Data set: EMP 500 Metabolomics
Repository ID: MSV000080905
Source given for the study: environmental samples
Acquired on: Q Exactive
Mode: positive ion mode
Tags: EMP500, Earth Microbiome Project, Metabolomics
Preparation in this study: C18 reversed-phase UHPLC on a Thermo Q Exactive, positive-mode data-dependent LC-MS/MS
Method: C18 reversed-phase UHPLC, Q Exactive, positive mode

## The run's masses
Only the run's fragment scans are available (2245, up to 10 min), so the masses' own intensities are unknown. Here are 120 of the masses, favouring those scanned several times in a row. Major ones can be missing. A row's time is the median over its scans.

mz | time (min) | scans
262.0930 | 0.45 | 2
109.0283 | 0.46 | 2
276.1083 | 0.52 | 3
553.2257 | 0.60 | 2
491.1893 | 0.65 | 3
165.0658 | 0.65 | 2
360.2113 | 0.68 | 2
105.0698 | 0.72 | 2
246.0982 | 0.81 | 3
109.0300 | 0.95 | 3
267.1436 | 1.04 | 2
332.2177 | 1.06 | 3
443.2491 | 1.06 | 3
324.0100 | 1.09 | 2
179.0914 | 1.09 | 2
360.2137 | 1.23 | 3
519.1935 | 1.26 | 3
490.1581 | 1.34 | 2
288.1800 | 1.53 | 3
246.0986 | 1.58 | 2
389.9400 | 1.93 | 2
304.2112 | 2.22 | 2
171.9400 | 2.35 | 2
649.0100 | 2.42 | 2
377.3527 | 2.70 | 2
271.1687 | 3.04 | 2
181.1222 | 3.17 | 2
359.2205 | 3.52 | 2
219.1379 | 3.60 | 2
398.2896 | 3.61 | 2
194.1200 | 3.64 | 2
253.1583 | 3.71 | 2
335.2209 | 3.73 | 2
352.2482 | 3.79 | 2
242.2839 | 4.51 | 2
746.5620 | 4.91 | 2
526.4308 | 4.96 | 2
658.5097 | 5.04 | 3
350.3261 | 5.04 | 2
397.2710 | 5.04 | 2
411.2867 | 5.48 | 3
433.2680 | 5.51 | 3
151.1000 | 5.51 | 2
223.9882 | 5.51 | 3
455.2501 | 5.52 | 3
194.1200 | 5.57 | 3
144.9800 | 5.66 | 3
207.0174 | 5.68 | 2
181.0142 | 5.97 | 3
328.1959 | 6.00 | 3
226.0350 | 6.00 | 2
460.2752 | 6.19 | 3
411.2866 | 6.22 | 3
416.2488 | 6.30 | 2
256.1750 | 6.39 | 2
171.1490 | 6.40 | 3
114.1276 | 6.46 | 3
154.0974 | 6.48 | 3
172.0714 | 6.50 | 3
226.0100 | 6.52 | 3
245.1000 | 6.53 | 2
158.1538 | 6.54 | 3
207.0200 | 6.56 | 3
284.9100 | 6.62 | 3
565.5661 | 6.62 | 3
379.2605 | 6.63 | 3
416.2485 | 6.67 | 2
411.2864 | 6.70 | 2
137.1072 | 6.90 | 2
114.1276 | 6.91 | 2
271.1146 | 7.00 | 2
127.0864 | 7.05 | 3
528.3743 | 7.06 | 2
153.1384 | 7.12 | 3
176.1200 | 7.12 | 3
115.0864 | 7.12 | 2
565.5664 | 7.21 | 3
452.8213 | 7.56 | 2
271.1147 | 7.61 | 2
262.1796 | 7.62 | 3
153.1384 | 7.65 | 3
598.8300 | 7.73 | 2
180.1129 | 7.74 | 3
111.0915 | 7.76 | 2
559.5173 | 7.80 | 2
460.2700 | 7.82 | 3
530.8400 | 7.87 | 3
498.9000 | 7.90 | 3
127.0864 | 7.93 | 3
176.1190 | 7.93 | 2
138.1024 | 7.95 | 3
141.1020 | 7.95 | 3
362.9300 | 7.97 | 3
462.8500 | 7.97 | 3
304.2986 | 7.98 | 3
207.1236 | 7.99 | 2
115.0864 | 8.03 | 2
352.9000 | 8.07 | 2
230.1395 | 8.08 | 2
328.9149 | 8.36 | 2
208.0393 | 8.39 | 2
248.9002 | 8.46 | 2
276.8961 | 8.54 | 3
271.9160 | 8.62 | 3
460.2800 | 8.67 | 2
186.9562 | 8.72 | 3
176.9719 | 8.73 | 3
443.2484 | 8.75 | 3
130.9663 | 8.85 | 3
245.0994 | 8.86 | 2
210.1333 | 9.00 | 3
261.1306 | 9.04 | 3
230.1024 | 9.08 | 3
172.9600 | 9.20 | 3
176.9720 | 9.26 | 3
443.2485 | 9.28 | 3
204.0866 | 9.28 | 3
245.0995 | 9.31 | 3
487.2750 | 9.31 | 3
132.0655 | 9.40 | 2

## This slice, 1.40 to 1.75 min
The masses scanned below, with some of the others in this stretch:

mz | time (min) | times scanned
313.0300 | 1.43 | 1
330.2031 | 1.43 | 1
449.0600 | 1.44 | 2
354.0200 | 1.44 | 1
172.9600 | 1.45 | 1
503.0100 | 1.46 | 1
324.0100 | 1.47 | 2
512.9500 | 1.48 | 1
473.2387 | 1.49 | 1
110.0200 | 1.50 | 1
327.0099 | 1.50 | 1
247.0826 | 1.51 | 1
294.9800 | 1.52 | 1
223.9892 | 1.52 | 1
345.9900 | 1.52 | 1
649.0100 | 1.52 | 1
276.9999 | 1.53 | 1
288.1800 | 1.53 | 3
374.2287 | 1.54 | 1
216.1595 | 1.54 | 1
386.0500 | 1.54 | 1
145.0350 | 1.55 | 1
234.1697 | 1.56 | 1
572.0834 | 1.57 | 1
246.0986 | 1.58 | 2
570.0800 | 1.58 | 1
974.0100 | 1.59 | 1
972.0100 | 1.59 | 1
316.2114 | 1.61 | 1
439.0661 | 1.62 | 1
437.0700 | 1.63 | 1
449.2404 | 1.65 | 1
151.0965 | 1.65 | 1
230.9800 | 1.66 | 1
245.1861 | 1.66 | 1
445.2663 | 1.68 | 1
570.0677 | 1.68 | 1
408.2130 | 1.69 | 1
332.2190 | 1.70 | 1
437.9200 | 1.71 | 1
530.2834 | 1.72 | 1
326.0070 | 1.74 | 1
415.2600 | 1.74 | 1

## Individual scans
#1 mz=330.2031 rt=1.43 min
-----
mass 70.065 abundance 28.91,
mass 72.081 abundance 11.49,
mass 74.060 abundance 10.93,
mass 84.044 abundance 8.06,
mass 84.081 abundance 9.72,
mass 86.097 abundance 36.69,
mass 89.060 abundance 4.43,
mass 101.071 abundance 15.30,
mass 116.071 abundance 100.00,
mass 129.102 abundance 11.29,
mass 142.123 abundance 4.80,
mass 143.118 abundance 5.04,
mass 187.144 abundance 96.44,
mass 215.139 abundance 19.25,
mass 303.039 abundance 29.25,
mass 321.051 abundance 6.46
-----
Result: Ion C15H28N3O5+, likely [M+H]+ of C15H27N3O5; structure open. (p = 0.98). Likely class: Carboxylic acids and derivatives.
Possible structures for C15H27N3O5 [M+H]+ (probability): Thr-Ile-Pro, CCC(C)C(NC(=O)C(N)C(C)O)C(=O)N1CCCC1C(=O)O: 0.17; Thr-Leu-Pro, CC(C)CC(NC(=O)C(N)C(C)O)C(=O)N1CCCC1C(=O)O: 0.09; not listed: 0.74
Peak formulas, by exact mass: m/z 215.139 C10H19N2O3+; m/z 187.144 C9H19N2O2+; m/z 143.118 C7H15N2O+; m/z 142.123 C8H16NO+; m/z 129.102 C6H13N2O+; m/z 116.071 C5H10NO2+; m/z 101.071 C4H9N2O+; m/z 89.060 C4H9O2+; m/z 86.097 C5H12N+; m/z 84.081 C5H10N+; m/z 84.044 C4H6NO+; m/z 74.060 C3H8NO+; m/z 72.081 C4H10N+; m/z 70.065 C4H8N+

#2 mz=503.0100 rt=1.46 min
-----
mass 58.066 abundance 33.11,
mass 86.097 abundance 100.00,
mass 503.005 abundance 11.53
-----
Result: By mass alone: 86.097 C5H12N+, 58.066 C3H8N+. No confident formula. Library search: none.

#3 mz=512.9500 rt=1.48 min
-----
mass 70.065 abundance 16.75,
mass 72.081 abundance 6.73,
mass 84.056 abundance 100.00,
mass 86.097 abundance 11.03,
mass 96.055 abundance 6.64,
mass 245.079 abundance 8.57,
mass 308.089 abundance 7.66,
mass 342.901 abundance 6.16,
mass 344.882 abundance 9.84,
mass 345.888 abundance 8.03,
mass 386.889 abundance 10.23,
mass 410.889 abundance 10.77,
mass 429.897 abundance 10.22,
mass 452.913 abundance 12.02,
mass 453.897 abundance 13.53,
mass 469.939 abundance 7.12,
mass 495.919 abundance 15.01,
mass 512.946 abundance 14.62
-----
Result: By mass alone: 96.055 C4H6N3+, 86.097 C5H12N+, 72.081 C4H10N+, 70.065 C4H8N+. No confident formula. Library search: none.

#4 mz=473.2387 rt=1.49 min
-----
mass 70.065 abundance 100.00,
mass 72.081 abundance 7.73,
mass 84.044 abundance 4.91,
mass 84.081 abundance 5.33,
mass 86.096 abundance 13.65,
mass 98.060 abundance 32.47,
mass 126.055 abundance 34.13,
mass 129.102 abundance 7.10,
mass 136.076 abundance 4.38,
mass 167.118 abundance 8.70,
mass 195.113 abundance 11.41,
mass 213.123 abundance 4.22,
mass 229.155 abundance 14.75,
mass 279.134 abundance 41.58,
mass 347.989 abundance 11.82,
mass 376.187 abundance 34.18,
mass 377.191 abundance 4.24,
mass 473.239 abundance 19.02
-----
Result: Ion C24H33N4O6+, likely [M+H]+ of C24H32N4O6; structure open. (p = 0.96). Likely class: Polypeptides.
Possible structures for C24H32N4O6 [M+H]+ (probability): O=C(O)C(Cc1ccc(O)cc1)NC(=O)C1CCCN1C(=O)C1CCCN1C(=O)C1CCCN1 (in silico): 0.12; O=C(O)C1CCCN1C(=O)C(Cc1ccc(O)cc1)NC(=O)C1CCCN1C(=O)C1CCCN1 (in silico): 0.04; not listed: 0.84
Peak formulas, by exact mass: m/z 473.239 precursor; m/z 376.187 C19H26N3O5+ loss of C5H7NO; m/z 279.134 C14H19N2O4+; m/z 229.155 C11H21N2O3+; m/z 213.123 C10H17N2O3+; m/z 195.113 C10H15N2O2+; m/z 167.118 C9H15N2O+; m/z 136.076 C8H10NO+; m/z 129.102 C6H13N2O+; m/z 126.055 C6H8NO2+; m/z 98.060 C5H8NO+; m/z 86.096 C5H12N+; m/z 84.081 C5H10N+; m/z 84.044 C4H6NO+; m/z 72.081 C4H10N+; m/z 70.065 C4H8N+

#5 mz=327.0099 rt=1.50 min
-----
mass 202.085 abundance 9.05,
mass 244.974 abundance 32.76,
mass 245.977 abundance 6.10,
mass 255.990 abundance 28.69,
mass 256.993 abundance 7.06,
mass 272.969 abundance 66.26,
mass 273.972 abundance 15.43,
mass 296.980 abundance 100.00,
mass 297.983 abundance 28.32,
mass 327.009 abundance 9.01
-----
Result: Reads as inorganic or metal-containing ion. (p = 0.65)

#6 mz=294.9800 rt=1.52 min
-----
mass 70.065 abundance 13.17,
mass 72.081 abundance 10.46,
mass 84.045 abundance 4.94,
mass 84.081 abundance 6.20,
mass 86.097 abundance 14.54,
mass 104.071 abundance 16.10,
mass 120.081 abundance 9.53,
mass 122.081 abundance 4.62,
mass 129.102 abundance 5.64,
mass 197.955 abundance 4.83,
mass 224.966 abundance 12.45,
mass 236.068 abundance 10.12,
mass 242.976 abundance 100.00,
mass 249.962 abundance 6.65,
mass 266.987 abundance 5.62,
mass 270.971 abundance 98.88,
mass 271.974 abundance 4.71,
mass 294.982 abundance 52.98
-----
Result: Reads as inorganic or metal-containing ion. (p = 0.80)

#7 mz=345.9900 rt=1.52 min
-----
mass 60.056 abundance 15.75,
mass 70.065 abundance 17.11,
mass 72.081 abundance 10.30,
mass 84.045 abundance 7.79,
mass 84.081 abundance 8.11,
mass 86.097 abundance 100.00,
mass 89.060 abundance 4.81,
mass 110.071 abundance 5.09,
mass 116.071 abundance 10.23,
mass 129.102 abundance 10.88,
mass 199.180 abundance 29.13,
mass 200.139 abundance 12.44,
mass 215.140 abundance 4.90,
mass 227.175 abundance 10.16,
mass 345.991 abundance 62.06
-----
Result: Best ion formula, uncertain: C11H10BrN5NaO2+. This ion alone may not settle the call. Much of the strong signal is not assigned to this ion.

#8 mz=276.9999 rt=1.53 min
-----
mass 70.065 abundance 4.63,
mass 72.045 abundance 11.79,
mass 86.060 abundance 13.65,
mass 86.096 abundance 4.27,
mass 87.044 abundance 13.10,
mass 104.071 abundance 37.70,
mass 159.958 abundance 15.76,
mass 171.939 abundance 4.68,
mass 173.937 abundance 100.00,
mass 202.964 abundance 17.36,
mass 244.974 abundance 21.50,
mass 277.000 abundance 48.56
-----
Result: Mass differences fit CH4O to 244.974. By mass alone: 87.044 C4H7O2+, 72.045 C3H6NO+. No confident formula. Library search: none.

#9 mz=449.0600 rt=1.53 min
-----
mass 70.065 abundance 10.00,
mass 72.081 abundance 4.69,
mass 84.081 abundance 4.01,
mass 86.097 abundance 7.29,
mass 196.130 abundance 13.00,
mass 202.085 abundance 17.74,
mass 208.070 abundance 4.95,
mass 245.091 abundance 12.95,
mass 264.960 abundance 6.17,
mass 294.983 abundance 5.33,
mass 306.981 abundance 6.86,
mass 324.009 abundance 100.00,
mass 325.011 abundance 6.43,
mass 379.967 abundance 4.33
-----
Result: By mass alone: 86.097 C5H12N+, 70.065 C4H8N+. No confident formula. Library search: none.

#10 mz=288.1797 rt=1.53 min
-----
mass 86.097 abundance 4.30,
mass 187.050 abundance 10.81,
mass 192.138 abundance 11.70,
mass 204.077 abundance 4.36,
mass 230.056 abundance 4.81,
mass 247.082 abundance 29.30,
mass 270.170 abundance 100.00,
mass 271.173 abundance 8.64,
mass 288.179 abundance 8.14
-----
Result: Best ion formula, uncertain: C14H26NO5+. (p = 0.83).
Peak formulas, by exact mass: m/z 288.179 precursor; m/z 270.170 C14H24NO4+ loss of H2O; m/z 192.138 C12H18NO+; m/z 86.097 C5H12N+

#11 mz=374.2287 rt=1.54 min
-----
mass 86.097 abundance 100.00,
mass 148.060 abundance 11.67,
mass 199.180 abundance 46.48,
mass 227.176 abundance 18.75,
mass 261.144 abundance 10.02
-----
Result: [M+H]+ of C17H31N3O6; a weak lead is Ile-Ile-Glu, CCC(C)C(N)C(=O)NC(C(=O)NC(CCC(=O)O)C(=O)O)C(C)CC or something close to it. (p = 0.51).
Possible structures for C17H31N3O6 [M+H]+ (probability): Ile-Ile-Glu, CCC(C)C(N)C(=O)NC(C(=O)NC(CCC(=O)O)C(=O)O)C(C)CC: 0.17; Leu-Leu-Glu, CC(C)CC(N)C(=O)NC(CC(C)C)C(=O)NC(CCC(=O)O)C(=O)O: 0.10; Ile-Leu-Glu, CCC(C)C(N)C(=O)NC(CC(C)C)C(=O)NC(CCC(=O)O)C(=O)O: 0.07; Leu-Ile-Glu, CCC(C)C(NC(=O)C(N)CC(C)C)C(=O)NC(CCC(=O)O)C(=O)O: 0.05; not listed: 0.61
Peak formulas, by exact mass: m/z 261.144 C11H21N2O5+; m/z 227.176 C12H23N2O2+; m/z 199.180 C11H23N2O+; m/z 148.060 C5H10NO4+; m/z 86.097 C5H12N+

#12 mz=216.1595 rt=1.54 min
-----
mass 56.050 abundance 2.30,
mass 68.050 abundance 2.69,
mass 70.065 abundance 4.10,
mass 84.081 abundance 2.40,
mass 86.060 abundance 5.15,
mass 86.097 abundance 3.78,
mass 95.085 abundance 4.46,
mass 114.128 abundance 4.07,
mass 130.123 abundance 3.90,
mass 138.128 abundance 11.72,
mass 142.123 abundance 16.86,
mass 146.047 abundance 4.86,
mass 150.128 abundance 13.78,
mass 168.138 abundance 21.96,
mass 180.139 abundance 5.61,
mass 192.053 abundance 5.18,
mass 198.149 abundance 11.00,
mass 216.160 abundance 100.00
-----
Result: Composition C11H22NO3+; not identified further. (p = 0.99).
Peak formulas, by exact mass: m/z 216.160 precursor; m/z 198.149 C11H20NO2+ loss of H2O; m/z 180.139 C11H18NO+ loss of 2 H2O; m/z 168.138 C10H18NO+ loss of CH4O2; m/z 150.128 C10H16N+; m/z 142.123 C8H16NO+ loss of C3H6O2; m/z 138.128 C9H16N+ loss of C2H6O3; m/z 130.123 C7H16NO+ loss of C4H6O2; m/z 114.128 C7H16N+; m/z 95.085 C7H11+; m/z 86.097 C5H12N+; m/z 86.060 C4H8NO+; m/z 84.081 C5H10N+; m/z 70.065 C4H8N+; m/z 68.050 C4H6N+; m/z 56.050 C3H6N+

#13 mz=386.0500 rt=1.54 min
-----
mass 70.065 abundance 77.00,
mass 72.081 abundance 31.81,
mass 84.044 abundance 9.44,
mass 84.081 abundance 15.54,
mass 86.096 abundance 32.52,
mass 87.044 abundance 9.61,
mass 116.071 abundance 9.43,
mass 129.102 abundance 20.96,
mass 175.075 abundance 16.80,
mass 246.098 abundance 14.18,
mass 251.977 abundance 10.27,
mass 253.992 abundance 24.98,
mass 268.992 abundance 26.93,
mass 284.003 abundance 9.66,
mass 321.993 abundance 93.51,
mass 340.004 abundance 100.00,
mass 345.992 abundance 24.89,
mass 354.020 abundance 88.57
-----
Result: By mass alone: 116.071 C5H10NO2+, 87.044 C4H7O2+, 86.096 C5H12N+, 84.081 C5H10N+, 84.044 C4H6NO+, 72.081 C4H10N+, 70.065 C4H8N+. No confident formula. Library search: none.

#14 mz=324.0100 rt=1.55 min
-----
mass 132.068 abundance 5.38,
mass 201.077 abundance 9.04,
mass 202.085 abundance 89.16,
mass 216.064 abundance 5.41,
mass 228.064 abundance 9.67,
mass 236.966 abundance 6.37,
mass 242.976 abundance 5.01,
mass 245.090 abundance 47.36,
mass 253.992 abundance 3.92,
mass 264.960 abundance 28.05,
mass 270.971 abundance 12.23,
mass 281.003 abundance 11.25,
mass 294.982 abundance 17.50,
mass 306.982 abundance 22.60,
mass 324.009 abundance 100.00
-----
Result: Ion C11H11BrN5O2+, likely [M+H]+ of C11H10BrN5O2; structure open. (p = 0.99). Likely class: Pyrroloazepines.
Peak formulas, by exact mass: m/z 324.009 precursor; m/z 306.982 C11H8BrN4O2+ loss of NH3; m/z 294.982 C10H8BrN4O2+ loss of CH3N; m/z 281.003 C10H10BrN4O+ loss of HNCO; m/z 270.971 C7H6BrN5O2+•; m/z 264.960 C10H6BrN2O2+ loss of CH5N3; m/z 253.992 C9H9BrN3O+ loss of C2H2N2O; m/z 245.090 C11H11N5O2+•; m/z 242.976 C8H8BrN2O2+ loss of C3H3N3; m/z 236.966 C9H6BrN2O+ loss of C2H5N3O; m/z 228.064 C11H8N4O2+•; m/z 202.085 C10H10N4O+•; m/z 201.077 C10H9N4O+

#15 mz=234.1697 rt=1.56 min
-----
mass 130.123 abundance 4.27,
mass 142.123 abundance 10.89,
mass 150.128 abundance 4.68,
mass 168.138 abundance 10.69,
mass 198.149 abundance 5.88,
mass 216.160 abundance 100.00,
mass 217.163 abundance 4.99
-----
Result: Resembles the [M+H]+ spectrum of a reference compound (CCC=CCCCNC(C=O)C(O)C(O)C(O)CO, m/z 276.1805); the precursor differs by -C2H2O. Likely C11H23NO4, observed as [M+H]+. The scaffold is a hypothesis.
Peak formulas, by exact mass: m/z 216.160 C11H22NO3+ loss of H2O; m/z 198.149 C11H20NO2+ loss of 2 H2O; m/z 168.138 C10H18NO+; m/z 150.128 C10H16N+

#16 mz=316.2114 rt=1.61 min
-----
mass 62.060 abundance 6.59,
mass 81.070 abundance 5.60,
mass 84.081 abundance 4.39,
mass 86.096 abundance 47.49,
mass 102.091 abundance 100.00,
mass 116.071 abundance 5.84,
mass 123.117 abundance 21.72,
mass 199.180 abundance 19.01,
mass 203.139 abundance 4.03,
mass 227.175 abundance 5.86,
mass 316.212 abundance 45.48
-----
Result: Ion C16H30NO5+, likely [M+H]+ of C16H29NO5; structure open. (p = 0.93). Likely class: Fatty Acyls.
Possible structures for C16H29NO5 [M+H]+ (probability): COC(=O)CCC(=O)OCCN1C(C)(C)CC(O)CC1(C)C: 0.10; CC1(C)CC(OC(=O)CCCC(=O)O)CC(C)(C)N1CCO (in silico): 0.04; COC(=O)CCC(=O)OC1CC(C)(C)N(CCO)C(C)(C)C1 (in silico): 0.04; not listed: 0.82
Peak formulas, by exact mass: m/z 316.212 precursor; m/z 123.117 C9H15+; m/z 116.071 C5H10NO2+; m/z 102.091 C5H12NO+; m/z 86.096 C5H12N+; m/z 84.081 C5H10N+; m/z 81.070 C6H9+; m/z 62.060 C2H8NO+

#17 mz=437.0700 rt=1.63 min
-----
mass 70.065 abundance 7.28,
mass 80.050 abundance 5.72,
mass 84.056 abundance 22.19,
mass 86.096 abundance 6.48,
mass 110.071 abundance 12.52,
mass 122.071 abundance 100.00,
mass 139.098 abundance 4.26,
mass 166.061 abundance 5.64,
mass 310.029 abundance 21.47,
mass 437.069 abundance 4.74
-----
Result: Tentative formulas, best first: C13H18N4O11P+, score 0.63. Top candidate: [M+H]+ of C13H17N4O11P. If C13H18N4O11P+: peaks explained: 166.061 C7H8N3O2+, 139.098 C6H11N4+, 122.071 C6H8N3+, 110.071 C5H8N3+, 86.096 C5H12N+, 84.056 C3H6N3+, 80.050 C5H6N+, 70.065 C4H8N+. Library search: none.

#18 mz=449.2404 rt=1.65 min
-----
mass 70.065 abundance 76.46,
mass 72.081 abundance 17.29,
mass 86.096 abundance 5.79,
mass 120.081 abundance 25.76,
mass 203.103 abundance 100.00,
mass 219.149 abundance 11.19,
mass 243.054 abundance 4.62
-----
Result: Ion C22H33N4O6+, likely [M+H]+ of C22H32N4O6; structure open. (p = 0.99). Likely class: Polypeptides.
Possible structures for C22H32N4O6 [M+H]+ (probability): CC(C)C(N)C(=O)NC(Cc1ccccc1)C(=O)N1CCCC1C(=O)NC(CO)C(=O)O (in silico): 0.21; not listed: 0.79
Peak formulas, by exact mass: m/z 219.149 C13H19N2O+; m/z 203.103 C8H15N2O4+; m/z 120.081 C8H10N+; m/z 86.096 C5H12N+; m/z 72.081 C4H10N+; m/z 70.065 C4H8N+

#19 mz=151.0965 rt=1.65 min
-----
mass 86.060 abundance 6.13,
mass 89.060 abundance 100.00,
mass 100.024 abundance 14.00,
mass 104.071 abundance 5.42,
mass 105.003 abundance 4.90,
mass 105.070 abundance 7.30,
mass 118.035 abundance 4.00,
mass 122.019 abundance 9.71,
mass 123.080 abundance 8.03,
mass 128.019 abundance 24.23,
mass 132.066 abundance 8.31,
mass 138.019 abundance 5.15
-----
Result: Ion C6H15O4+, likely [M+H]+ of C6H14O4; structure open. (p = 0.95).
Possible structures for C6H14O4 [M+H]+ (probability): Triethylene glycol, OCCOCCOCCO: 0.55; not listed: 0.45
Peak formulas, by exact mass: m/z 89.060 C4H9O2+ loss of C2H6O2

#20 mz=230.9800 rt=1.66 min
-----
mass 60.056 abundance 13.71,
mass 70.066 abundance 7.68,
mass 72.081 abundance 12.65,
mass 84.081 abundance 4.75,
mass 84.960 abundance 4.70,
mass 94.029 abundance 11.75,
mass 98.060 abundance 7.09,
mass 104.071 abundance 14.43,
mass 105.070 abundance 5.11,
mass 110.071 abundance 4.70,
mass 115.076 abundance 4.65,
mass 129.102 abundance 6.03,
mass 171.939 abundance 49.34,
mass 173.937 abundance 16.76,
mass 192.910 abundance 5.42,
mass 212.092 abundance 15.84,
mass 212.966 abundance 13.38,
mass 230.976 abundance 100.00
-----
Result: By mass alone: 94.029 C5H4NO+. No confident formula. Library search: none.

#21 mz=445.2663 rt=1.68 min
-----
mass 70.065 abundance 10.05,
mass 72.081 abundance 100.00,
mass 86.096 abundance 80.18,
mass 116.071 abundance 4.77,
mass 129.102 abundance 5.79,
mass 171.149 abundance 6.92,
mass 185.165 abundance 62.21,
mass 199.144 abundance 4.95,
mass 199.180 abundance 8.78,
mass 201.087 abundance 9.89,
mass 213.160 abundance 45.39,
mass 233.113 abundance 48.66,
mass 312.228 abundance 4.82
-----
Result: Ion C20H37N4O7+, likely [M+H]+ of C20H36N4O7; structure open. (p = 0.99).
Possible structures for C20H36N4O7 [M+H]+ (probability): CC(C)CC(N)C(=O)NC(C(=O)NC(C(=O)NC(CC(=O)O)C(=O)O)C(C)C)C(C)C (in silico): 0.09; CC(C)CC(NC(=O)C(N)C(C)C)C(=O)NC(C(=O)NC(CC(=O)O)C(=O)O)C(C)C (in silico): 0.04; not listed: 0.87
Peak formulas, by exact mass: m/z 312.228 C16H30N3O3+; m/z 233.113 C9H17N2O5+; m/z 213.160 C11H21N2O2+; m/z 201.087 C8H13N2O4+; m/z 199.180 C11H23N2O+; m/z 199.144 C10H19N2O2+; m/z 185.165 C10H21N2O+; m/z 171.149 C9H19N2O+; m/z 129.102 C6H13N2O+; m/z 116.071 C5H10NO2+; m/z 86.096 C5H12N+; m/z 72.081 C4H10N+; m/z 70.065 C4H8N+

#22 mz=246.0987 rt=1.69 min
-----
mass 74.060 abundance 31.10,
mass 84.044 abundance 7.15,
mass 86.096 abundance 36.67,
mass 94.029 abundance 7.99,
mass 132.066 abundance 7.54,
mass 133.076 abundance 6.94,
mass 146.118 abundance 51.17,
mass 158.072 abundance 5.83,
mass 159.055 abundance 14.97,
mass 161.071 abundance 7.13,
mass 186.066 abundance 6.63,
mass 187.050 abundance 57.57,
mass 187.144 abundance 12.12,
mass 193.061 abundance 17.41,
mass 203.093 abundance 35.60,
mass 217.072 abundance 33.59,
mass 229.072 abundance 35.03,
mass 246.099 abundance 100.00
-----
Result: Best ion formula, uncertain: C11H12N5O2+. (p = 0.56).
Possible structures for C11H11N5O2 [M+H]+ (probability): N=C1NC(=O)C(=C2CCNC(=O)c3[nH]ccc32)N1: 0.47; not listed: 0.53
Peak formulas, by exact mass: m/z 246.099 precursor; m/z 229.072 C11H9N4O2+ loss of NH3; m/z 217.072 C10H9N4O2+ loss of CH3N; m/z 203.093 C10H11N4O+ loss of HNCO; m/z 187.050 C10H7N2O2+ loss of CH5N3; m/z 186.066 C10H8N3O+ loss of CH4N2O; m/z 161.071 C9H9N2O+ loss of C2H3N3O; m/z 159.055 C9H7N2O+ loss of C2H5N3O; m/z 158.072 C9H8N3+ loss of C2H4N2O2; m/z 133.076 C8H9N2+; m/z 94.029 C5H4NO+; m/z 84.044 C4H6NO+; m/z 74.060 C3H8NO+

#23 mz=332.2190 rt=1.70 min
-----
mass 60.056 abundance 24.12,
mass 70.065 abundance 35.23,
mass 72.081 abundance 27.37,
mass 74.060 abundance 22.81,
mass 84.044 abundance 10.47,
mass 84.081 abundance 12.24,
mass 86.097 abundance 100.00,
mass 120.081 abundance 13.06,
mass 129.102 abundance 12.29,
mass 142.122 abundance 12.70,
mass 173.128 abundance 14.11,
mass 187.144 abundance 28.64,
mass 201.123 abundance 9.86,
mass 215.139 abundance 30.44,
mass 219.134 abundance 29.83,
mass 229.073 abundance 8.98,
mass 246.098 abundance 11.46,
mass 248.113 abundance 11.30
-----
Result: Ion C15H30N3O5+, likely [M+H]+ of C15H29N3O5; structure open. (p = 0.93).
Possible structures for C15H29N3O5 [M+H]+ (probability): Ile-Thr-Val, CCC(C)C(N)C(=O)NC(C(=O)NC(C(=O)O)C(C)C)C(C)O: 0.13; not listed: 0.87
Peak formulas, by exact mass: m/z 219.134 C9H19N2O4+; m/z 215.139 C10H19N2O3+; m/z 201.123 C9H17N2O3+; m/z 187.144 C9H19N2O2+; m/z 173.128 C8H17N2O2+; m/z 142.122 C8H16NO+; m/z 129.102 C6H13N2O+; m/z 120.081 C8H10N+; m/z 86.097 C5H12N+; m/z 84.081 C5H10N+; m/z 84.044 C4H6NO+; m/z 74.060 C3H8NO+; m/z 72.081 C4H10N+; m/z 70.065 C4H8N+

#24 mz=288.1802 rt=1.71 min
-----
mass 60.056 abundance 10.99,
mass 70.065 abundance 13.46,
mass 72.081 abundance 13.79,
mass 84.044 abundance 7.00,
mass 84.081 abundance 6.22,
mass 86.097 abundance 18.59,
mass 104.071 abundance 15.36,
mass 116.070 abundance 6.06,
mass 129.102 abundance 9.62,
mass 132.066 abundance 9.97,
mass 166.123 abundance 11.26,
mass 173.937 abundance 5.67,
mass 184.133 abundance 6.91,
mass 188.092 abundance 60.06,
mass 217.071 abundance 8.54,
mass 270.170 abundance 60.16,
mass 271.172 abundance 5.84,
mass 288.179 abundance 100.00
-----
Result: Composition C14H26NO5+; not identified further. (p = 0.99).
Peak formulas, by exact mass: m/z 288.179 precursor; m/z 270.170 C14H24NO4+ loss of H2O; m/z 188.092 C8H14NO4+; m/z 184.133 C10H18NO2+; m/z 166.123 C10H16NO+; m/z 132.066 C5H10NO3+; m/z 116.070 C5H10NO2+; m/z 104.071 C4H10NO2+; m/z 86.097 C5H12N+; m/z 84.081 C5H10N+; m/z 84.044 C4H6NO+; m/z 72.081 C4H10N+; m/z 70.065 C4H8N+

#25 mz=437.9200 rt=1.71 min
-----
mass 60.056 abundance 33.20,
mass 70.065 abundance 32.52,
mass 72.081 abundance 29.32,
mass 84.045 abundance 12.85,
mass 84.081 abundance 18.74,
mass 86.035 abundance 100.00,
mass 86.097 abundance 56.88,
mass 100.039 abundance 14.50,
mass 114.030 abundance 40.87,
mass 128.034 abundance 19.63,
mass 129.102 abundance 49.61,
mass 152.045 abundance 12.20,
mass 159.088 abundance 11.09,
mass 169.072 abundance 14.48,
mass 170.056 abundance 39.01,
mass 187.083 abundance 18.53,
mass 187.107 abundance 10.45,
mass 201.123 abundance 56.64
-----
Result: By mass alone: 152.045 C6H6N3O2+, 128.034 C5H6NO3+, 100.039 C4H6NO2+, 86.097 C5H12N+, 84.081 C5H10N+, 84.045 C4H6NO+, 72.081 C4H10N+, 70.065 C4H8N+. No confident formula. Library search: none.

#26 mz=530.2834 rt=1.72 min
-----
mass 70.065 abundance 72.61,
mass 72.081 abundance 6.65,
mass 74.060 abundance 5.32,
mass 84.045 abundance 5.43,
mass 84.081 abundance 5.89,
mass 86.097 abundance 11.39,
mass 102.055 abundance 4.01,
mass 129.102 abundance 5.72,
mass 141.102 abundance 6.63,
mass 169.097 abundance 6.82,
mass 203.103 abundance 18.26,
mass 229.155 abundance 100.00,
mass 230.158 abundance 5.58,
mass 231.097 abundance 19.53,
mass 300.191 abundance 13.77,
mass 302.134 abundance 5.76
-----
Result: Ion C23H40N5O9+, likely [M+H]+ of C23H39N5O9; structure open. (p = 0.99). Likely class: Polypeptides.
Peak formulas, by exact mass: m/z 302.134 C12H20N3O6+; m/z 300.191 C14H26N3O4+; m/z 231.097 C9H15N2O5+; m/z 229.155 C11H21N2O3+; m/z 203.103 C8H15N2O4+; m/z 169.097 C8H13N2O2+; m/z 141.102 C7H13N2O+; m/z 129.102 C6H13N2O+; m/z 102.055 C4H8NO2+; m/z 86.097 C5H12N+; m/z 84.081 C5H10N+; m/z 84.045 C4H6NO+; m/z 74.060 C3H8NO+; m/z 72.081 C4H10N+; m/z 70.065 C4H8N+

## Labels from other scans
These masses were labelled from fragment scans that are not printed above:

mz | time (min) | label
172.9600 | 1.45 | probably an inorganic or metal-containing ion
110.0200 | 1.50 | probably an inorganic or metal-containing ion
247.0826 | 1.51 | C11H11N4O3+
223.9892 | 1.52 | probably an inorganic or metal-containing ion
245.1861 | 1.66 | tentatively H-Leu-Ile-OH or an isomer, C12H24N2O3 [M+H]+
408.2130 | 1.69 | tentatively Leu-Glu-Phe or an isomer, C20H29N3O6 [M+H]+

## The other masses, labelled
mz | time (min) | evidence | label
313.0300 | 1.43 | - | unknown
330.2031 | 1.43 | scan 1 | probably C15H27N3O5 [M+H]+
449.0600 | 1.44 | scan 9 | unknown
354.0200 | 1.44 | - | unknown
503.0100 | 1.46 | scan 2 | unknown
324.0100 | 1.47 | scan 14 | probably C11H10BrN5O2 [M+H]+
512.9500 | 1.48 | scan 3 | unknown
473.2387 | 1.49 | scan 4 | probably C24H32N4O6 [M+H]+
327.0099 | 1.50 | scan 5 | probably an inorganic or metal-containing ion
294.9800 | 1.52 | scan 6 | probably an inorganic or metal-containing ion
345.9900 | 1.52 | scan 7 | tentatively C11H10BrN5NaO2+ (the spectrum may be mixed)
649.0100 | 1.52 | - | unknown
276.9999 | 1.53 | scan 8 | unknown
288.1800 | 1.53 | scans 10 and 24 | tentatively C14H26NO5+
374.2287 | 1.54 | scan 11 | tentatively Ile-Ile-Glu or an isomer, C17H31N3O6 [M+H]+
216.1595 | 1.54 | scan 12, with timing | probably [M+H-H2O]+ of the molecule that gives 234.1697 (C11H23NO4)
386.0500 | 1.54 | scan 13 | unknown
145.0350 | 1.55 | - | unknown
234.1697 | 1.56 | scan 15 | probably C11H23NO4 [M+H]+
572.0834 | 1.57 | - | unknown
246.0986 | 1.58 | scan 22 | tentatively C11H12N5O2+
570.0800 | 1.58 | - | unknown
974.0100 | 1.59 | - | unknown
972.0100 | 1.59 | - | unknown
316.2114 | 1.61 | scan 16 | probably C16H29NO5 [M+H]+
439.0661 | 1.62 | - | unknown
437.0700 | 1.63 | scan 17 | unknown
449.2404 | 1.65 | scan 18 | probably C22H32N4O6 [M+H]+
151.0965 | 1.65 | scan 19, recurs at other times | probably C6H14O4 [M+H]+ (perhaps background, or a peak's tail)
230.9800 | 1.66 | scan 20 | unknown
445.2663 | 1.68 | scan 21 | probably C20H36N4O7 [M+H]+
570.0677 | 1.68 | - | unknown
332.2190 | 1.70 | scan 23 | probably C15H29N3O5 [M+H]+
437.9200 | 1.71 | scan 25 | unknown
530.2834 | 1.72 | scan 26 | probably C23H39N5O9 [M+H]+
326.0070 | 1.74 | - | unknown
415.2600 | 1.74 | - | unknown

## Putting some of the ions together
- At 1.56 min, 2 masses probably come from one molecule, C11H23NO4: 234.1697 [M+H]+ and 216.1595 [M+H-H2O]+.